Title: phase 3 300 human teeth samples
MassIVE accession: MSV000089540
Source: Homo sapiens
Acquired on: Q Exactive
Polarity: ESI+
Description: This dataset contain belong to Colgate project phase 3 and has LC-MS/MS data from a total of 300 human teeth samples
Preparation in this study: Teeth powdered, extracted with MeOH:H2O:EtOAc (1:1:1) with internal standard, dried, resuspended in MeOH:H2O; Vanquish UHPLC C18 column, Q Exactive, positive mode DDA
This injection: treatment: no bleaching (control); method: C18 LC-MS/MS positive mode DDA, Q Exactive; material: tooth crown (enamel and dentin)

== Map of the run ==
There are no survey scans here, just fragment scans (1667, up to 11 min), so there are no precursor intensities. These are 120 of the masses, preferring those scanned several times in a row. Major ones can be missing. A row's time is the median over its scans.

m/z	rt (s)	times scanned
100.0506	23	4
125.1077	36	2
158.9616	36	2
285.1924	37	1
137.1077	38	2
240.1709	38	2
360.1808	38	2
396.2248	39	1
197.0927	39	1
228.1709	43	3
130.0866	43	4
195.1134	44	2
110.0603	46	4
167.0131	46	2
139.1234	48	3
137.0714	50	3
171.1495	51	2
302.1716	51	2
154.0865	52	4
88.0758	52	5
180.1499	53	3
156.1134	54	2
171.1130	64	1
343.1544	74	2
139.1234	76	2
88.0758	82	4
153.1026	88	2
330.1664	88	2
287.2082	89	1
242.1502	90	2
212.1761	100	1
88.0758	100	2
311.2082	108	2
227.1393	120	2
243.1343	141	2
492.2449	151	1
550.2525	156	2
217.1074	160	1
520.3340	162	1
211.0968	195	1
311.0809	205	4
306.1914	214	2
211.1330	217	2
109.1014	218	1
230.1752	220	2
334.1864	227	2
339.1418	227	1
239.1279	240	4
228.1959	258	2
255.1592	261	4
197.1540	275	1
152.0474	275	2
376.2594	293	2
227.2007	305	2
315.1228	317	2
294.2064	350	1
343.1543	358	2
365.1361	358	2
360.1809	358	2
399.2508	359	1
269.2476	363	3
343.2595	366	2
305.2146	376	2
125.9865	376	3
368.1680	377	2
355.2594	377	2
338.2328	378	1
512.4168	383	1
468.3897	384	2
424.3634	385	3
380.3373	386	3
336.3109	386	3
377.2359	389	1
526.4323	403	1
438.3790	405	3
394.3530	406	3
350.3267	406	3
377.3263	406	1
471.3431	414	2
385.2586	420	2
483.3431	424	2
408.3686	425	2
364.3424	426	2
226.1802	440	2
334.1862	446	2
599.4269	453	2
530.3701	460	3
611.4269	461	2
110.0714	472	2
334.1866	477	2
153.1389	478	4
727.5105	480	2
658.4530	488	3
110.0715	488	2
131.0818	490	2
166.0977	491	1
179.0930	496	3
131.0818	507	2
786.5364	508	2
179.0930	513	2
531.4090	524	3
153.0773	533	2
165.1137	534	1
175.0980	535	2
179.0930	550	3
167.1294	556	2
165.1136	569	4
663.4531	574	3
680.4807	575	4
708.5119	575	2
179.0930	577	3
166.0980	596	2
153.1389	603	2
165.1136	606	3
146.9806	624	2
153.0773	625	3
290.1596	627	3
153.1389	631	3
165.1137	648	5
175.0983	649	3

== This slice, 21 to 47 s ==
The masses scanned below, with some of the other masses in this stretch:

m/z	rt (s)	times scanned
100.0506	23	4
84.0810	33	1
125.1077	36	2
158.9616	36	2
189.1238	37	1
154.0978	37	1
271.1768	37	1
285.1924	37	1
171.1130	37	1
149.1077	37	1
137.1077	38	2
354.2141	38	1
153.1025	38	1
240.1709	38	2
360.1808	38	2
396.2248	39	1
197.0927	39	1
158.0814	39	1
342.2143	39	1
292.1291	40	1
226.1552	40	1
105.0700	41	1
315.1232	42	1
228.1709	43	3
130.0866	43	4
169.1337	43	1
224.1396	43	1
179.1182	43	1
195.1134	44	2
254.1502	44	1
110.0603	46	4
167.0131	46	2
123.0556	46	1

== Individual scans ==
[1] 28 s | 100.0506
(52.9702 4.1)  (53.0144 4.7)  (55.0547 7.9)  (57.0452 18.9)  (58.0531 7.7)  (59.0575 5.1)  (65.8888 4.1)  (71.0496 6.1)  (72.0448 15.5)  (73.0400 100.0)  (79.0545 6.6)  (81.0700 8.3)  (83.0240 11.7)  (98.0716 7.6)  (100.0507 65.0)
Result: C3H6N3O+; most likely C3H5N3O as [M+H]+. No structure assigned.
Fragment ions: 100.0507 = precursor; 83.0240 = C3H3N2O+; 73.0400 = C2H5N2O+; 57.0452 = C2H5N2+; 53.0144 = C2HN2+

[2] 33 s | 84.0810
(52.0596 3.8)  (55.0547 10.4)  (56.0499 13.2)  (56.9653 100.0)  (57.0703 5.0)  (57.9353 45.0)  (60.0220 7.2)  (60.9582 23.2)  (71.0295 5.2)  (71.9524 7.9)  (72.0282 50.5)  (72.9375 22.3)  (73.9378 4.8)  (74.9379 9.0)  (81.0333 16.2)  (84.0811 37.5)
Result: Composition C5H10N+; not identified further. Possibly formed in the source.

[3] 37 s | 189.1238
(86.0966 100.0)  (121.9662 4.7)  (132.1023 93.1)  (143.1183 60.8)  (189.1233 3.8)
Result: C8H17N2O3+; most likely C8H16N2O3 as [M+H]+. No structure assigned. Class: Carboxylic acids and derivatives.
Fragment ions: 189.1233 = precursor; 143.1183 = C7H15N2O+; 132.1023 = C6H14NO2+; 86.0966 = C5H12N+
Candidates for C8H16N2O3 [M+H]+, with the chance of each: Gly-Ile, CCC(C)C(NC(=O)CN)C(=O)O: 0.15; Gly-Leu, CC(C)CC(NC(=O)CN)C(=O)O: 0.12; not listed: 0.73

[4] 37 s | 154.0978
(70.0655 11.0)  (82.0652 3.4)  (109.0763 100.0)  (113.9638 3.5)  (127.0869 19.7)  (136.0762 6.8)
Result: Composition C7H12N3O+; not identified further. Class: Carboxylic acids and derivatives.
Fragment ions: 127.0869 = C6H11N2O+; 109.0763 = C6H9N2+; 70.0655 = C4H8N+
Candidates for C7H11N3O [M+H]+, with the chance of each: 1-(cyanomethyl)pyrrolidine-2-carboxamide, N#CCN1CCCC1C(N)=O: 0.46; not listed: 0.54

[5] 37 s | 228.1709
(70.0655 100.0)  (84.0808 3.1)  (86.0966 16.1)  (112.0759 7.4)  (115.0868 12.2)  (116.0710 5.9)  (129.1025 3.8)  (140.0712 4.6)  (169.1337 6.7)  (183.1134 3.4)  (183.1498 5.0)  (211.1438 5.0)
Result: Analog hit: Pro-ile | CCC(C)C(NC(=O)C1CCCN1)C(=O)O | [M+H]+ | delta -0.9840 | +HN -O. So [M+H]+ of C11H21N3O2. Treat the relationship as a lead only.
Fragment ions: 183.1498 = C10H19N2O+; 183.1134 = C9H15N2O2+; 129.1025 = C6H13N2O+; 116.0710 = C5H10NO2+; 115.0868 = C5H11N2O+; 86.0966 = C5H12N+; 84.0808 = C5H10N+; 70.0655 = C4H8N+

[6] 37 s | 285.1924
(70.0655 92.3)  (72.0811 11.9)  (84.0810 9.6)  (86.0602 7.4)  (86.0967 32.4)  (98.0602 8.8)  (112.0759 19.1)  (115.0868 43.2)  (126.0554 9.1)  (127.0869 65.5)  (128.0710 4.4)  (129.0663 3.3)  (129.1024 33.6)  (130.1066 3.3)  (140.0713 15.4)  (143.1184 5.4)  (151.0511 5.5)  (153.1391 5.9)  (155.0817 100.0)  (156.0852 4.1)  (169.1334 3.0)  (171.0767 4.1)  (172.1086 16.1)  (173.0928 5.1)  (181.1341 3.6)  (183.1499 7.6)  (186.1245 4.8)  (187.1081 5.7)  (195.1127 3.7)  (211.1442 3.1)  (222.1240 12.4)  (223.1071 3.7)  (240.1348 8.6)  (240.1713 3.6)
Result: C13H25N4O3+; most likely C13H24N4O3 as [M+H]+. No structure assigned.
Fragment ions: 240.1348 = C11H18N3O3+; 222.1240 = C11H16N3O2+; 187.1081 = C8H15N2O3+; 186.1245 = C8H16N3O2+; 183.1499 = C10H19N2O+; 173.0928 = C7H13N2O3+; 172.1086 = C7H14N3O2+; 171.0767 = C7H11N2O3+; 155.0817 = C7H11N2O2+; 153.1391 = C9H17N2+; 151.0511 = C7H7N2O2+; 143.1184 = C7H15N2O+; 140.0713 = C7H10NO2+; 129.1024 = C6H13N2O+; 128.0710 = C6H10NO2+; 127.0869 = C6H11N2O+; 126.0554 = C6H8NO2+; 115.0868 = C5H11N2O+; 112.0759 = C6H10NO+; 98.0602 = C5H8NO+; 86.0967 = C5H12N+; 86.0602 = C4H8NO+; 84.0810 = C5H10N+; 72.0811 = C4H10N+; 70.0655 = C4H8N+

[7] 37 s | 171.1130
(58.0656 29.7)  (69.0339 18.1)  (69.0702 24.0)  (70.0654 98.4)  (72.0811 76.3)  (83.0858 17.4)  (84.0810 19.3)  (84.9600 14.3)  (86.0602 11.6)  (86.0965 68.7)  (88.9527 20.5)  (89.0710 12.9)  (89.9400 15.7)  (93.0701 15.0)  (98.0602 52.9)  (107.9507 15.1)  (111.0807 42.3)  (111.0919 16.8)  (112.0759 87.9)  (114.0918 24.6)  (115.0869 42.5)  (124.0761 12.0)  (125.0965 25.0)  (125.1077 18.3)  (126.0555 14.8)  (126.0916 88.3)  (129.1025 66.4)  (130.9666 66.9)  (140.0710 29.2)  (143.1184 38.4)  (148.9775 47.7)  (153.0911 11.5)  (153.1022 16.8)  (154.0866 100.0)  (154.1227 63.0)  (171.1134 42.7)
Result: Composition C8H15N2O2+; not identified further.
Fragment ions: 171.1134 = precursor; 154.0866 = C8H12NO2+; 153.1022 = C8H13N2O+; 143.1184 = C7H15N2O+; 140.0710 = C7H10NO2+; 129.1025 = C6H13N2O+; 126.0916 = C7H12NO+; 126.0555 = C6H8NO2+; 125.1077 = C7H13N2+; 124.0761 = C7H10NO+; 115.0869 = C5H11N2O+; 114.0918 = C6H12NO+; 112.0759 = C6H10NO+; 111.0919 = C6H11N2+; 111.0807 = C7H11O+; 98.0602 = C5H8NO+; 93.0701 = C7H9+; 89.0710 = C3H9N2O+; 86.0965 = C5H12N+; 86.0602 = C4H8NO+; 84.0810 = C5H10N+; 83.0858 = C6H11+; 72.0811 = C4H10N+; 70.0654 = C4H8N+; 69.0702 = C5H9+; 69.0339 = C4H5O+; 58.0656 = C3H8N+

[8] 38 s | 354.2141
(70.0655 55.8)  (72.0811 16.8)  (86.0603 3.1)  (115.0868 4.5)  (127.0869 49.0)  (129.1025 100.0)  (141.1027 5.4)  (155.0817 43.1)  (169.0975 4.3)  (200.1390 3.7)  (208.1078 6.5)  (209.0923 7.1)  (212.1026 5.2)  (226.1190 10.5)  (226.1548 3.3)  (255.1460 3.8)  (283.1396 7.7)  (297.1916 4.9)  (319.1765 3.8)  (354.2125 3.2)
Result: C16H28N5O4+; most likely C16H27N5O4 as [M+H]+. No structure assigned.
Fragment ions: 354.2125 = precursor; 297.1916 = C14H25N4O3+; 283.1396 = C12H19N4O4+; 226.1190 = C10H16N3O3+; 212.1026 = C9H14N3O3+; 209.0923 = C10H13N2O3+; 208.1078 = C10H14N3O2+; 169.0975 = C8H13N2O2+; 155.0817 = C7H11N2O2+; 141.1027 = C7H13N2O+; 129.1025 = C6H13N2O+; 127.0869 = C6H11N2O+; 115.0868 = C5H11N2O+; 72.0811 = C4H10N+; 70.0655 = C4H8N+
Candidates for C16H27N5O4 [M+H]+, with the chance of each: CC(NC(=O)C1CCCN1C(=O)CN)C(=O)NCC(=O)N1CCCC1 (in silico): 0.09; CNC(=O)C1CCCN1C(=O)C(C)NC(=O)C1CCCN1C(=O)CN (in silico): 0.03; not listed: 0.88

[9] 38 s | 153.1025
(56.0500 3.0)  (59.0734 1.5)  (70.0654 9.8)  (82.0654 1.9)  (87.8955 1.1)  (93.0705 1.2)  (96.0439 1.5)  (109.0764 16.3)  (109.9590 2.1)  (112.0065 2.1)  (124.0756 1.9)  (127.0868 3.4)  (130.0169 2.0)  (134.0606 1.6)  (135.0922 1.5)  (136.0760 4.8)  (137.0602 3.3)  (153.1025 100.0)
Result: Composition C8H13N2O+; not identified further.
Fragment ions: 153.1025 = precursor; 136.0760 = C8H10NO+; 135.0922 = C8H11N2+; 127.0868 = C6H11N2O+; 124.0756 = C7H10NO+; 109.0764 = C6H9N2+; 96.0439 = C5H6NO+; 93.0705 = C7H9+; 82.0654 = C5H8N+; 70.0654 = C4H8N+; 56.0500 = C3H6N+

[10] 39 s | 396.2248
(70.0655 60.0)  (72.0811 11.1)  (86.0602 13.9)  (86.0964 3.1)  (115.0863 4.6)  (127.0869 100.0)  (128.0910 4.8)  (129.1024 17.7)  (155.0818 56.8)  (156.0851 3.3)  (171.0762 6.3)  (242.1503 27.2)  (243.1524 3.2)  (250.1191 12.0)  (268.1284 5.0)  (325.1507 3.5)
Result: C18H30N5O5+; most likely C18H29N5O5 as [M+H]+. No structure assigned. Class: Carboxylic acids and derivatives.
Fragment ions: 250.1191 = C12H16N3O3+; 242.1503 = C11H20N3O3+; 171.0762 = C7H11N2O3+; 155.0818 = C7H11N2O2+; 129.1024 = C6H13N2O+; 127.0869 = C6H11N2O+; 115.0863 = C5H11N2O+; 86.0602 = C4H8NO+; 72.0811 = C4H10N+; 70.0655 = C4H8N+
Candidates for C18H29N5O5 [M+H]+, with the chance of each: NCC(=O)N1CCCC1C(=O)N1CC(O)CC1C(=O)NCC(=O)N1CCCC1 (in silico): 0.15; not listed: 0.85

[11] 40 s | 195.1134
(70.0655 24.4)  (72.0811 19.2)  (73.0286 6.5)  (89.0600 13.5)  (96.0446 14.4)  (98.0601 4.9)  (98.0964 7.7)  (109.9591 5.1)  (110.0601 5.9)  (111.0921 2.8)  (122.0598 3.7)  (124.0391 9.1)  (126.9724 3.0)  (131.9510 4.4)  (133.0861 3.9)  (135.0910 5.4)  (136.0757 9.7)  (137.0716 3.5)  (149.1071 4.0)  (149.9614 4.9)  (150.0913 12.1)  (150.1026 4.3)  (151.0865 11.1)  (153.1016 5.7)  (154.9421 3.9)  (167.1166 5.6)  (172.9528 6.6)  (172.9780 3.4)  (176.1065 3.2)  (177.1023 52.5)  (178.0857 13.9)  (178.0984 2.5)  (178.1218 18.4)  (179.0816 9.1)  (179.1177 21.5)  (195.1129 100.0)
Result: Composition C10H15N2O2+; not identified further.
Fragment ions: 195.1129 = precursor; 179.0816 = C9H11N2O2+; 178.0857 = C10H12NO2+; 177.1023 = C10H13N2O+; 151.0865 = C8H11N2O+; 150.0913 = C9H12NO+; 149.1071 = C9H13N2+; 137.0716 = C7H9N2O+; 136.0757 = C8H10NO+; 135.0910 = C8H11N2+; 124.0391 = C6H6NO2+; 122.0598 = C7H8NO+; 111.0921 = C6H11N2+; 110.0601 = C6H8NO+; 98.0964 = C6H12N+; 98.0601 = C5H8NO+; 96.0446 = C5H6NO+; 73.0286 = C3H5O2+; 72.0811 = C4H10N+; 70.0655 = C4H8N+
Candidates for C10H14N2O2 [M+H]+, with the chance of each: O=C1C2CCCN2C(=O)C2CCCN12: 0.14; Laccarin, CC(O)=C1C(O)=NC2C1=NCCC2C: 0.06; not listed: 0.80

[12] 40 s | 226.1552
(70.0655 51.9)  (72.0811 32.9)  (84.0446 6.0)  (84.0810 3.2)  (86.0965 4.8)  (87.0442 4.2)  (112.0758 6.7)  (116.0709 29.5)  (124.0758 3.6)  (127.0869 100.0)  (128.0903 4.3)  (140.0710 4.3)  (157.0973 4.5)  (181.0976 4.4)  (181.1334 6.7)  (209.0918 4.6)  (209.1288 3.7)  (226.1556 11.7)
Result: Composition C11H20N3O2+; not identified further.
Fragment ions: 226.1556 = precursor; 181.1334 = C10H17N2O+; 181.0976 = C9H13N2O2+; 157.0973 = C7H13N2O2+; 140.0710 = C7H10NO2+; 127.0869 = C6H11N2O+; 116.0709 = C5H10NO2+; 112.0758 = C6H10NO+; 87.0442 = C4H7O2+; 86.0965 = C5H12N+; 84.0446 = C4H6NO+; 72.0811 = C4H10N+; 70.0655 = C4H8N+

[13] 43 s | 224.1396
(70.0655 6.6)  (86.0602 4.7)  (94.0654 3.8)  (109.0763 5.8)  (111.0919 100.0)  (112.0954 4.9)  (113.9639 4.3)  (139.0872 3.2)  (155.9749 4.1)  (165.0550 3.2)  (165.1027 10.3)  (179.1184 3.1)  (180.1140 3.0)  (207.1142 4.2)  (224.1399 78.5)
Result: Composition C11H18N3O2+; not identified further.
Fragment ions: 224.1399 = precursor; 207.1142 = C11H15N2O2+; 165.1027 = C9H13N2O+; 111.0919 = C6H11N2+; 109.0763 = C6H9N2+; 86.0602 = C4H8NO+; 70.0655 = C4H8N+

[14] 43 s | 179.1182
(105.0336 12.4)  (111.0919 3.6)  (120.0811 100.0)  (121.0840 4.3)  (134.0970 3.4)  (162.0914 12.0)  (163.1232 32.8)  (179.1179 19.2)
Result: Composition C10H15N2O+; not identified further. Possibly formed in the source.
Fragment ions: 179.1179 = precursor; 162.0914 = C10H12NO+; 120.0811 = C8H10N+; 105.0336 = C7H5O+

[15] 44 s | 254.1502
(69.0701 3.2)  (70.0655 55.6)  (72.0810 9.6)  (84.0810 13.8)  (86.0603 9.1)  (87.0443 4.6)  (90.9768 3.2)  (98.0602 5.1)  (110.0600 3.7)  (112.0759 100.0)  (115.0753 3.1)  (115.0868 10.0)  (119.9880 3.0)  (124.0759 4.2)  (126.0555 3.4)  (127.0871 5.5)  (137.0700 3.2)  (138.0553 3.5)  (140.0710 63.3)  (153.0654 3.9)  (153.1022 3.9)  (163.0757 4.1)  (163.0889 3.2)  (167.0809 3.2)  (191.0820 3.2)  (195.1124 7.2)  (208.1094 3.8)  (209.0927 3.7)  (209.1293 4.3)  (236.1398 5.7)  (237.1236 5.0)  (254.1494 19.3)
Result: C12H20N3O3+; most likely C12H19N3O3 as [M+H]+. No structure assigned. Class: Carboxylic acids and derivatives.
Fragment ions: 254.1494 = precursor; 237.1236 = C12H17N2O3+; 236.1398 = C12H18N3O2+; 209.1293 = C11H17N2O2+; 195.1124 = C10H15N2O2+; 163.0757 = C10H11O2+; 140.0710 = C7H10NO2+; 127.0871 = C6H11N2O+; 124.0759 = C7H10NO+; 115.0868 = C5H11N2O+; 112.0759 = C6H10NO+; 98.0602 = C5H8NO+; 87.0443 = C4H7O2+; 86.0603 = C4H8NO+; 84.0810 = C5H10N+; 72.0810 = C4H10N+; 70.0655 = C4H8N+
Candidates for C12H19N3O3 [M+H]+, with the chance of each: CC(=O)N1CCCC1C(=O)N1CCCC1C(N)=O: 0.49; CC=C(NC(=O)C1CCCN1C(C)=O)C(=O)NC: 0.03; not listed: 0.48

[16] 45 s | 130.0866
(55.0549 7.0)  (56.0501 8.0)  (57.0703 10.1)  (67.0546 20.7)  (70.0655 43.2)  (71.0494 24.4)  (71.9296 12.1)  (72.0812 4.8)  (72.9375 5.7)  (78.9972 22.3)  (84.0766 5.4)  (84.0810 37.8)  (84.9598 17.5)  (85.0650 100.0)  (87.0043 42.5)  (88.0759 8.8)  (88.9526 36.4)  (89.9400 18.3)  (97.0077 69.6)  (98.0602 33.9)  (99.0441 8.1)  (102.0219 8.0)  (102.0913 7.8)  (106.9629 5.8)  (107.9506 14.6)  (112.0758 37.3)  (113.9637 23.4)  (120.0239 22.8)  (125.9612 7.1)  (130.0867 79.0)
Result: Composition C6H12NO2+; not identified further.
Fragment ions: 130.0867 = precursor; 112.0758 = C6H10NO+; 102.0913 = C5H12NO+; 99.0441 = C5H7O2+; 98.0602 = C5H8NO+; 88.0759 = C4H10NO+; 85.0650 = C5H9O+; 84.0810 = C5H10N+; 72.0812 = C4H10N+; 71.0494 = C4H7O+; 70.0655 = C4H8N+; 67.0546 = C5H7+; 57.0703 = C4H9+; 56.0501 = C3H6N+; 55.0549 = C4H7+

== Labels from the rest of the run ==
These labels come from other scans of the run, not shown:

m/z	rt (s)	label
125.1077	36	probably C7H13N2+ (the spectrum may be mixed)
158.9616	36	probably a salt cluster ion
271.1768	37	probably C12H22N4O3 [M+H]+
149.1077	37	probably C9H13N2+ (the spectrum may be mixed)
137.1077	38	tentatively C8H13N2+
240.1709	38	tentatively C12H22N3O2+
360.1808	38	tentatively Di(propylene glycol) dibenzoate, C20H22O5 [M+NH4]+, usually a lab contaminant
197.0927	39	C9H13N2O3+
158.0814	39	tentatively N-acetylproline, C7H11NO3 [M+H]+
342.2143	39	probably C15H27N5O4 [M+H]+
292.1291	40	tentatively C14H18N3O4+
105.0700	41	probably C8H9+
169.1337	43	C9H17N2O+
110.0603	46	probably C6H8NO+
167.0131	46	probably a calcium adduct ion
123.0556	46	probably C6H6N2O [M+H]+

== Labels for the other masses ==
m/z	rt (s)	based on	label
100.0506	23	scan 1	probably C3H5N3O [M+H]+
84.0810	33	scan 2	probably C5H10N+
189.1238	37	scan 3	probably C8H16N2O3 [M+H]+
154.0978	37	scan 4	C7H12N3O+
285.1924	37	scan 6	probably C13H24N4O3 [M+H]+
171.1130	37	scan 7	C8H15N2O2+
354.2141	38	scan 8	probably C16H27N5O4 [M+H]+
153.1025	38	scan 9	C8H13N2O+
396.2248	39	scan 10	probably C18H29N5O5 [M+H]+
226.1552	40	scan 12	C11H20N3O2+
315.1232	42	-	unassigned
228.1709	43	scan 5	probably C11H21N3O2 [M+H]+
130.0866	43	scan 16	C6H12NO2+
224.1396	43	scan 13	C11H18N3O2+
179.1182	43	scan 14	C10H15N2O+
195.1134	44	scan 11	C10H15N2O2+
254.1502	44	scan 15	probably C12H19N3O3 [M+H]+